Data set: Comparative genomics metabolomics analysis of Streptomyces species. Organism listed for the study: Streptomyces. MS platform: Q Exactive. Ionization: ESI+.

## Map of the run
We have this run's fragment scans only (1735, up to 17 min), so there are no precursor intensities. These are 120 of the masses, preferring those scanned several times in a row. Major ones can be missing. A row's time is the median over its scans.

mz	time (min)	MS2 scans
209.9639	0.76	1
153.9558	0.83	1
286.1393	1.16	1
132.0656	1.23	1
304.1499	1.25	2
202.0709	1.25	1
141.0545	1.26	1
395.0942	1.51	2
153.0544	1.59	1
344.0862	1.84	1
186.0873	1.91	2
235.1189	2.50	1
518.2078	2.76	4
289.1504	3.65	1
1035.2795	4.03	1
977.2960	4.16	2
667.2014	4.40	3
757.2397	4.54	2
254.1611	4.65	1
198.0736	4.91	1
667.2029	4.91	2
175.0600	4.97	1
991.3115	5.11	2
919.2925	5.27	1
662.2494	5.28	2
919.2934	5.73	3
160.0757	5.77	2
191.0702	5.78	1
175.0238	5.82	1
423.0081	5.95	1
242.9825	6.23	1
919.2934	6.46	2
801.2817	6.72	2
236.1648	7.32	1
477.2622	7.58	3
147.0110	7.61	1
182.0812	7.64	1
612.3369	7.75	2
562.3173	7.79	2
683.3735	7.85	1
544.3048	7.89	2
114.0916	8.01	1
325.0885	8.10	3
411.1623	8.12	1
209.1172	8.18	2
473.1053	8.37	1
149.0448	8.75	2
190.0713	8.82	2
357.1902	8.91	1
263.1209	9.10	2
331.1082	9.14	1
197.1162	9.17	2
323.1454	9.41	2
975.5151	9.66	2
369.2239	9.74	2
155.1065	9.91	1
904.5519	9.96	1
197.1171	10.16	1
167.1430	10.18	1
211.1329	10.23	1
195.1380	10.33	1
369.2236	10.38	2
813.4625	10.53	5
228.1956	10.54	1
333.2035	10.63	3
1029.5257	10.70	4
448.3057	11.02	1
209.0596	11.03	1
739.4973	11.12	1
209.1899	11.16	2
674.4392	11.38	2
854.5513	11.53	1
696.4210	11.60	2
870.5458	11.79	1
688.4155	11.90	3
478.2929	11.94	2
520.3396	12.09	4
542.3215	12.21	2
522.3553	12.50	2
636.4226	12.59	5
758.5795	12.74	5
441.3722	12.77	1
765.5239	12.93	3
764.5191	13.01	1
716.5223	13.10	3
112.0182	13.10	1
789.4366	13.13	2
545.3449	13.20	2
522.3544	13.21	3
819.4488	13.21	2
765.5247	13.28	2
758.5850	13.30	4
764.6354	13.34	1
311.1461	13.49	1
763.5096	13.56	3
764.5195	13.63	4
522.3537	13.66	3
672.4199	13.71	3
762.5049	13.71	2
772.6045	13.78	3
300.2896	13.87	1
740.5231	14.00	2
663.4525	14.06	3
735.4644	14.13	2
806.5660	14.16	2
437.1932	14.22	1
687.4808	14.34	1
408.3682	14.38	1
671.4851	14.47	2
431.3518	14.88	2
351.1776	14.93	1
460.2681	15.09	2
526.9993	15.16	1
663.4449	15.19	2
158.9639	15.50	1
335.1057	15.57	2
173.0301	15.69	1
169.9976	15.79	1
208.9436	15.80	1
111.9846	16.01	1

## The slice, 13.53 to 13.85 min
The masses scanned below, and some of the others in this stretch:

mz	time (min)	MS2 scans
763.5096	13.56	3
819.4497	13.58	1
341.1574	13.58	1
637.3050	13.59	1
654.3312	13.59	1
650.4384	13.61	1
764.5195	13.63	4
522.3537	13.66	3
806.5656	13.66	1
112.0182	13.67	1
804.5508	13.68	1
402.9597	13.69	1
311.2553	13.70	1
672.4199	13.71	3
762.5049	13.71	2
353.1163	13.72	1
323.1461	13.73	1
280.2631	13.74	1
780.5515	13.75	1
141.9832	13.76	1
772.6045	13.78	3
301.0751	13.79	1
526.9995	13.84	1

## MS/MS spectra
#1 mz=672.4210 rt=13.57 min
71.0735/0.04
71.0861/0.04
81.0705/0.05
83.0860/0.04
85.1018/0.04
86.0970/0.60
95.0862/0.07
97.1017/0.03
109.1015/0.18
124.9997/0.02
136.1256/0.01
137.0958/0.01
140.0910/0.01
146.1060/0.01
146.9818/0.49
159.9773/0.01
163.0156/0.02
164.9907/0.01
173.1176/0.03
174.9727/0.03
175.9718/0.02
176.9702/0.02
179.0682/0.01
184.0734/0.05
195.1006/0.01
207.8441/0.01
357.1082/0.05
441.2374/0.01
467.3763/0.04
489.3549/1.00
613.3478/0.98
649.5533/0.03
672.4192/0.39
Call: Ion formula C33H64NNaO9P+; adduct and structure open. Class: Glycerophospholipids.
Peak formulas, by exact mass: m/z 81.0705 C6H9+; m/z 86.0970 C5H12N+; m/z 95.0862 C7H11+; m/z 109.1015 C8H13+; m/z 146.9818 C2H5NaO4P+; m/z 357.1082 C14H23NaO7P+; m/z 613.3478 C30H55NaO9P+; m/z 672.4192 precursor

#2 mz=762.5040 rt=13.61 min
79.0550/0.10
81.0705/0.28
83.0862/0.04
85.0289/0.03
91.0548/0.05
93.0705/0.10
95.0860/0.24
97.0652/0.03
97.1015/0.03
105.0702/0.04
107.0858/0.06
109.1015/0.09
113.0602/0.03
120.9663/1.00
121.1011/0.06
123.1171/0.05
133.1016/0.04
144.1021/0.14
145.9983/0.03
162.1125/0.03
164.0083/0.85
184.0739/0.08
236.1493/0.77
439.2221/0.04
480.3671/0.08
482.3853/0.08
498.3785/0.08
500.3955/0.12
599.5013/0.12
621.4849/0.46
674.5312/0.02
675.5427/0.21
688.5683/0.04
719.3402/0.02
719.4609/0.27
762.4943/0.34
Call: Ion formula C41H74NNaO8P+; adduct and structure open. Class: Glycerophospholipids.
Peak formulas, by exact mass: m/z 79.0550 C6H7+; m/z 81.0705 C6H9+; m/z 83.0862 C6H11+; m/z 91.0548 C7H7+; m/z 93.0705 C7H9+; m/z 95.0860 C7H11+; m/z 105.0702 C8H9+; m/z 107.0858 C8H11+; m/z 109.1015 C8H13+; m/z 121.1011 C9H13+; m/z 123.1171 C9H15+; m/z 144.1021 C7H14NO2+; m/z 164.0083 C2H8NNaO4P+; m/z 236.1493 C10H22NO5+; m/z 480.3671 C26H51NNaO5+; m/z 482.3853 C28H52NO5+; m/z 599.5013 C37H68NaO4+

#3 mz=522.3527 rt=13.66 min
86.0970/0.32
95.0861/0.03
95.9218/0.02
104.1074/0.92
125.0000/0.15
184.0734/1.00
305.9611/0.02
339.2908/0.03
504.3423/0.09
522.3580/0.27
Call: Ion formula C26H53NO7P+; adduct and structure open. Class: Glycerophospholipids.
Peak formulas, by exact mass: m/z 86.0970 C5H12N+; m/z 104.1074 C5H14NO+; m/z 125.0000 C2H6O4P+; m/z 184.0734 C5H15NO4P+; m/z 522.3580 precursor

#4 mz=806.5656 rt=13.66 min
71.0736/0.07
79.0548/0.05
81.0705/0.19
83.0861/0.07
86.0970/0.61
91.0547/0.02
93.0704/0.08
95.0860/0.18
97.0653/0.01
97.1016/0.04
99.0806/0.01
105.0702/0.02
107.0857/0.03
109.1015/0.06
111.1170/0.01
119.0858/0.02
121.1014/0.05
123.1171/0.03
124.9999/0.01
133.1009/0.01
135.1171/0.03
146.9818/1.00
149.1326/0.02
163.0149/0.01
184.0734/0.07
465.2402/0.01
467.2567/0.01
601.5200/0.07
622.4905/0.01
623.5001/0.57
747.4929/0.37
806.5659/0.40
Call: C44H82NNaO8P+; most likely C44H82NO8P as [M+Na]+. No structure assigned. Class: Glycerophospholipids.
Peak formulas, by exact mass: m/z 79.0548 C6H7+; m/z 81.0705 C6H9+; m/z 83.0861 C6H11+; m/z 86.0970 C5H12N+; m/z 93.0704 C7H9+; m/z 95.0860 C7H11+; m/z 97.1016 C7H13+; m/z 109.1015 C8H13+; m/z 121.1014 C9H13+; m/z 146.9818 C2H5NaO4P+; m/z 806.5659 precursor

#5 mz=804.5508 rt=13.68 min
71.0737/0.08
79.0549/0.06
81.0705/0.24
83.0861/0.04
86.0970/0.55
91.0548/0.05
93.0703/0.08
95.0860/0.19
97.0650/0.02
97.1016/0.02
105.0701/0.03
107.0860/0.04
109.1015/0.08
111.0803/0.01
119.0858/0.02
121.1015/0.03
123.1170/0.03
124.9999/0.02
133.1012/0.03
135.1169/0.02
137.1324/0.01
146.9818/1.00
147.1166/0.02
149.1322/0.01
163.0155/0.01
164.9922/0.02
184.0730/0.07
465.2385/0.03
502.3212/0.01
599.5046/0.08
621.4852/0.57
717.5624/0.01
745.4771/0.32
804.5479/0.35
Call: Tentatively the lipid PC 36:4 (C44H80NO8P, [M+Na]+).
Peak formulas, by exact mass: m/z 79.0549 C6H7+; m/z 81.0705 C6H9+; m/z 83.0861 C6H11+; m/z 86.0970 C5H12N+; m/z 91.0548 C7H7+; m/z 93.0703 C7H9+; m/z 95.0860 C7H11+; m/z 107.0860 C8H11+; m/z 109.1015 C8H13+; m/z 146.9818 C2H5NaO4P+; m/z 804.5479 precursor

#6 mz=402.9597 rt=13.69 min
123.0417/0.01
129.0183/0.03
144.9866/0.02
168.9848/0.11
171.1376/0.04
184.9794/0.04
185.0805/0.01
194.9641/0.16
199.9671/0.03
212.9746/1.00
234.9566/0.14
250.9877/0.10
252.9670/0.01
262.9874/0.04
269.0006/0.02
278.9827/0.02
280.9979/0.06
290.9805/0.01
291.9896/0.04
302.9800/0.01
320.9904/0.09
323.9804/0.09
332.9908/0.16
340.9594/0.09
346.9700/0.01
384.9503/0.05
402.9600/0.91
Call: Likely inorganic or metal-containing ion.

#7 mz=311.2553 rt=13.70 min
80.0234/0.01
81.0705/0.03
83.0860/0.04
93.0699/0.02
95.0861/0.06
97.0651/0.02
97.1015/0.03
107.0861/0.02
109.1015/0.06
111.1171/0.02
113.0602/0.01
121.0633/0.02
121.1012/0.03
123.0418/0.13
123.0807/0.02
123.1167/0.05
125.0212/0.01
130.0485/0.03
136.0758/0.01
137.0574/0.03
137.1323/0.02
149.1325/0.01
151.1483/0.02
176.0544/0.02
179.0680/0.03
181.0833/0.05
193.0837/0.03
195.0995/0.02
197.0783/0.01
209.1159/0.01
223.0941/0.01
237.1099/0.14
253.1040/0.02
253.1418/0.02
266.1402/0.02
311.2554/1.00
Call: Fragments with one fitting formula: 111.1171 C8H15+, 109.1015 C8H13+, 107.0861 C8H11+, 97.1015 C7H13+, 97.0651 C6H9O+, 95.0861 C7H11+, 93.0699 C7H9+, 83.0860 C6H11+, 81.0705 C6H9+.

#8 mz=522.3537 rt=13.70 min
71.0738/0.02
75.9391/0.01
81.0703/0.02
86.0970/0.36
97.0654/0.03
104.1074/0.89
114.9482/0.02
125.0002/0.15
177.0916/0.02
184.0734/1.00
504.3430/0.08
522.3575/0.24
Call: [M+H]+ of LPC 18:1, C26H52NO7P (rule-based lipid annotation). The chain is known only by its carbons and double bonds.
Peak formulas, by exact mass: m/z 86.0970 C5H12N+; m/z 104.1074 C5H14NO+; m/z 125.0002 C2H6O4P+; m/z 184.0734 C5H15NO4P+; m/z 522.3575 precursor

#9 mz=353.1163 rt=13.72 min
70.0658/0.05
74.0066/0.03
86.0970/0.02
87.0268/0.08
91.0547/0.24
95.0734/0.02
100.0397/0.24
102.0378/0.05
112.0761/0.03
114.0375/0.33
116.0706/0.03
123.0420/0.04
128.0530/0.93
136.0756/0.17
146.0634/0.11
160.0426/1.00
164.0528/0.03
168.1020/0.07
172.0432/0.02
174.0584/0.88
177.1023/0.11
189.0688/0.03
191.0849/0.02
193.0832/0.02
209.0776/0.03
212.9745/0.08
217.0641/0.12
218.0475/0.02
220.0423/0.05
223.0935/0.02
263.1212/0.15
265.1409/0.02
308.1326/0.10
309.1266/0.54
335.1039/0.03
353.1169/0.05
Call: [M+H]+ of C16H20N2O5S; a weak lead is Benzylpenicilloic acid, CC1(C)SC(C(NC(=O)Cc2ccccc2)C(=O)O)NC1C(=O)O or something close to it. Class: Carboxylic acids and derivatives.
Chance of each structure for C16H20N2O5S [M+H]+: Benzylpenicilloic acid, CC1(C)SC(C(NC(=O)Cc2ccccc2)C(=O)O)NC1C(=O)O, p=0.40; CC1(C)C(C(=O)O)N2C(=O)C(NC(=O)Cc3ccccc3)C2[SH]1O, p=0.07; none of these, p=0.53
Peak formulas, by exact mass: m/z 70.0658 C4H8N+; m/z 87.0268 C4H7S+; m/z 91.0547 C7H7+; m/z 100.0397 C4H6NO2+; m/z 102.0378 C4H8NS+; m/z 114.0375 C5H8NS+; m/z 128.0530 C6H10NS+; m/z 136.0756 C8H10NO+; m/z 146.0634 C6H12NOS+; m/z 160.0426 C6H10NO2S+; m/z 168.1020 C9H14NO2+; m/z 174.0584 C7H12NO2S+; m/z 177.1023 C10H13N2O+; m/z 217.0641 C8H13N2O3S+; m/z 263.1212 C14H19N2OS+; m/z 353.1169 precursor

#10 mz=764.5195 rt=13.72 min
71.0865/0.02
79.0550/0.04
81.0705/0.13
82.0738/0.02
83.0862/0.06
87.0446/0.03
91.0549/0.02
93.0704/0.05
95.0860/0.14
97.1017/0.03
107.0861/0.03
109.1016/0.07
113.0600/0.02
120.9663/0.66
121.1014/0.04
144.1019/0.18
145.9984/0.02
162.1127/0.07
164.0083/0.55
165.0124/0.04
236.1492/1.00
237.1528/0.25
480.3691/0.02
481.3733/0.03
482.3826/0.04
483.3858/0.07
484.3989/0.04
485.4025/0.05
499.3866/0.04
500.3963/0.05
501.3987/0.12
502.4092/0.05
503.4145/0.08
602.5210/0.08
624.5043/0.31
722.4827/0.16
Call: [M+Na]+ of PE 36:3, C41H76NO8P.
Peak formulas, by exact mass: m/z 81.0705 C6H9+; m/z 83.0862 C6H11+; m/z 93.0704 C7H9+; m/z 95.0860 C7H11+; m/z 109.1016 C8H13+; m/z 121.1014 C9H13+; m/z 144.1019 C7H14NO2+; m/z 162.1127 C7H16NO3+; m/z 164.0083 C2H8NNaO4P+; m/z 236.1492 C10H22NO5+; m/z 483.3858 C32H51O3+; m/z 484.3989 C26H55NNaO5+

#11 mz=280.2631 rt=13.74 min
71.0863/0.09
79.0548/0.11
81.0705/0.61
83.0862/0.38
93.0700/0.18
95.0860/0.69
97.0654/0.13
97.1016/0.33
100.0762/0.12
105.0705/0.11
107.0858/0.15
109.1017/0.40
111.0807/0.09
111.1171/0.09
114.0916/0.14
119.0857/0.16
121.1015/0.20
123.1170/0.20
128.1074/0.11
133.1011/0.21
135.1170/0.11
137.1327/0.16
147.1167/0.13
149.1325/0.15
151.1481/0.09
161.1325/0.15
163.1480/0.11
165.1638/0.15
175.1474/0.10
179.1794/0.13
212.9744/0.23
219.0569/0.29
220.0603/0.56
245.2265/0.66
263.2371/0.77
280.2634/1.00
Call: Tentatively the lipid FA 18:2 amide (C18H33NO, [M+H]+).
Peak formulas, by exact mass: m/z 71.0863 C5H11+; m/z 79.0548 C6H7+; m/z 81.0705 C6H9+; m/z 83.0862 C6H11+; m/z 93.0700 C7H9+; m/z 95.0860 C7H11+; m/z 97.0654 C6H9O+; m/z 97.1016 C7H13+; m/z 100.0762 C5H10NO+; m/z 105.0705 C8H9+; m/z 107.0858 C8H11+; m/z 109.1017 C8H13+; m/z 111.0807 C7H11O+; m/z 111.1171 C8H15+; m/z 114.0916 C6H12NO+; m/z 119.0857 C9H11+; m/z 121.1015 C9H13+; m/z 123.1170 C9H15+; m/z 128.1074 C7H14NO+; m/z 133.1011 C10H13+; m/z 135.1170 C10H15+; m/z 137.1327 C10H17+; m/z 147.1167 C11H15+; m/z 149.1325 C11H17+; m/z 151.1481 C11H19+; m/z 163.1480 C12H19+; m/z 165.1638 C12H21+; m/z 179.1794 C13H23+; m/z 245.2265 C18H29+; m/z 263.2371 C18H31O+; m/z 280.2634 precursor

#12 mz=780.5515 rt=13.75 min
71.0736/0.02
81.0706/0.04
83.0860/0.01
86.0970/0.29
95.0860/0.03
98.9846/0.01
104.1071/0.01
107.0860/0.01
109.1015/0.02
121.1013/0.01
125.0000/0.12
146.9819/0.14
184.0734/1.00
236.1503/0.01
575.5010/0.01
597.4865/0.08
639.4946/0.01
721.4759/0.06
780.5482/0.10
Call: Tentatively the lipid PC 36:5 (C44H78NO8P, [M+H]+).
Peak formulas, by exact mass: m/z 86.0970 C5H12N+; m/z 125.0000 C2H6O4P+; m/z 184.0734 C5H15NO4P+; m/z 597.4865 C32H70O7P+; m/z 780.5482 precursor

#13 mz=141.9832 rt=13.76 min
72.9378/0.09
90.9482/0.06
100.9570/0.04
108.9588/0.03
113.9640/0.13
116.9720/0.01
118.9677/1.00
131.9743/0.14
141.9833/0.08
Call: Likely inorganic or metal-containing ion.

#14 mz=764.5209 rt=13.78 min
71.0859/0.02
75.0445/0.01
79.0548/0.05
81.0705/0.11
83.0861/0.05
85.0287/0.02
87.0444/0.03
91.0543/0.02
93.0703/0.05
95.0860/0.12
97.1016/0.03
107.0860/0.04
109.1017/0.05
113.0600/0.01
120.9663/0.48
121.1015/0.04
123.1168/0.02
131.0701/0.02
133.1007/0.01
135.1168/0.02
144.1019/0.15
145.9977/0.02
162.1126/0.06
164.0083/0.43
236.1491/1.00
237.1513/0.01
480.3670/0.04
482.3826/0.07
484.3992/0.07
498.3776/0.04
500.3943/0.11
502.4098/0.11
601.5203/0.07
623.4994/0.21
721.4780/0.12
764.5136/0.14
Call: Probably PE 36:3, C41H76NO8P, as [M+Na]+.
Peak formulas, by exact mass: m/z 79.0548 C6H7+; m/z 81.0705 C6H9+; m/z 83.0861 C6H11+; m/z 93.0703 C7H9+; m/z 95.0860 C7H11+; m/z 107.0860 C8H11+; m/z 109.1017 C8H13+; m/z 121.1015 C9H13+; m/z 144.1019 C7H14NO2+; m/z 162.1126 C7H16NO3+; m/z 164.0083 C2H8NNaO4P+; m/z 236.1491 C10H22NO5+; m/z 482.3826 C26H53NNaO5+; m/z 484.3992 C26H55NNaO5+; m/z 764.5136 precursor

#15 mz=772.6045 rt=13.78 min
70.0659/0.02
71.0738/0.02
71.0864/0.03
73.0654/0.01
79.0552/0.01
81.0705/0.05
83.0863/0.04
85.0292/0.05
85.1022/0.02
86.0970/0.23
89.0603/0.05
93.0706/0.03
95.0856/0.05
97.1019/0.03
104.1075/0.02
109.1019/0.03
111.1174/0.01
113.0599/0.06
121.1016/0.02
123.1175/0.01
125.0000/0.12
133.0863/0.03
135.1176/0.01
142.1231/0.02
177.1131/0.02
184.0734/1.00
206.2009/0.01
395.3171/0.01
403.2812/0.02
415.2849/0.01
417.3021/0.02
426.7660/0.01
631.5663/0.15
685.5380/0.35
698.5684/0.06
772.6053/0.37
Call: Fragments with one fitting formula: 113.0599 C6H9O2+, 89.0603 C4H9O2+, 86.0970 C5H12N+.

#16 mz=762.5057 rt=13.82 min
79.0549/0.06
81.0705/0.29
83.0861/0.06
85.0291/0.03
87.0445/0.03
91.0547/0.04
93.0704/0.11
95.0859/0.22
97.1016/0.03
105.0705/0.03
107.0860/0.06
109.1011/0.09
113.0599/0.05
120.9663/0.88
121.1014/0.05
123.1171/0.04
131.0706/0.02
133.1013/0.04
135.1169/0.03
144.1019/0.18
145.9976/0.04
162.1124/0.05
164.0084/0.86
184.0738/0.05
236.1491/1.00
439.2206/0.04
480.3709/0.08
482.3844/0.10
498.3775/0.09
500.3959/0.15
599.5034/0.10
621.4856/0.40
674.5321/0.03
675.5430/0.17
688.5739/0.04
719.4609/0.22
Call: Ion formula C41H74NNaO8P+; adduct and structure open. Class: Glycerophospholipids.
Peak formulas, by exact mass: m/z 79.0549 C6H7+; m/z 81.0705 C6H9+; m/z 83.0861 C6H11+; m/z 91.0547 C7H7+; m/z 93.0704 C7H9+; m/z 95.0859 C7H11+; m/z 107.0860 C8H11+; m/z 109.1011 C8H13+; m/z 113.0599 C6H9O2+; m/z 121.1014 C9H13+; m/z 123.1171 C9H15+; m/z 133.1013 C10H13+; m/z 144.1019 C7H14NO2+; m/z 162.1124 C7H16NO3+; m/z 164.0084 C2H8NNaO4P+; m/z 236.1491 C10H22NO5+; m/z 480.3709 C28H50NO5+; m/z 599.5034 C37H68NaO4+; m/z 621.4856 C39H66NaO4+

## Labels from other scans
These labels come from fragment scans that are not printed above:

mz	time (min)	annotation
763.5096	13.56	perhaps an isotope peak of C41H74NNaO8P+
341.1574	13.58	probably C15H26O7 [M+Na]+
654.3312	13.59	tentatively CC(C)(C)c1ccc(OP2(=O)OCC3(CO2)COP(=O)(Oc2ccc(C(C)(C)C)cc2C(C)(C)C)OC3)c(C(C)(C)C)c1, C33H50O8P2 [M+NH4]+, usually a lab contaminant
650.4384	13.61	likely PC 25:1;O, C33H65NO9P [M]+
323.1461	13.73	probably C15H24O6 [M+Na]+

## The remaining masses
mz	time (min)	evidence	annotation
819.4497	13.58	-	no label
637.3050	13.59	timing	probably [M+H]+ of the molecule that gives 654.3312 (C33H50O8P2), usually a lab contaminant
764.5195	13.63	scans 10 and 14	PE 36:3, C41H76NO8P [M+Na]+
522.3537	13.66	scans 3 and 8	LPC 18:1, C26H52NO7P [M+H]+
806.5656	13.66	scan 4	probably C44H82NO8P [M+Na]+
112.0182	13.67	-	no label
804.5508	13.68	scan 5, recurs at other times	tentatively PC 36:4, C44H80NO8P [M+Na]+ (perhaps background, or a peak's tail)
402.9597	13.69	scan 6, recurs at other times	probably an inorganic or metal-containing ion (perhaps background, or a peak's tail)
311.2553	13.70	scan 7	no label
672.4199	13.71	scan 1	C33H64NNaO9P+
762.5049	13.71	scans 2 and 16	C41H74NNaO8P+
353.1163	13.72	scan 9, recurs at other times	tentatively Benzylpenicilloic acid or an isomer, C16H20N2O5S [M+H]+ (perhaps background, or a peak's tail)
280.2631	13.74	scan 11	tentatively FA 18:2 amide, C18H33NO [M+H]+
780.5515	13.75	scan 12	tentatively PC 36:5, C44H78NO8P [M+H]+
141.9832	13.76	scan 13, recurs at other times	probably an inorganic or metal-containing ion (perhaps background, or a peak's tail)
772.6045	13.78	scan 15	no label
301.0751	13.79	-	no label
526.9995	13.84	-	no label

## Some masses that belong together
- At 13.59 min, 2 masses probably come from one molecule, tentatively CC(C)(C)c1ccc(OP2(=O)OCC3(CO2)COP(=O)(Oc2ccc(C(C)(C)C)cc2C(C)(C)C)OC3)c(C(C)(C)C)c1 (C33H50O8P2), usually a lab contaminant: 654.3312 [M+NH4]+ and 637.3050 [M+H]+.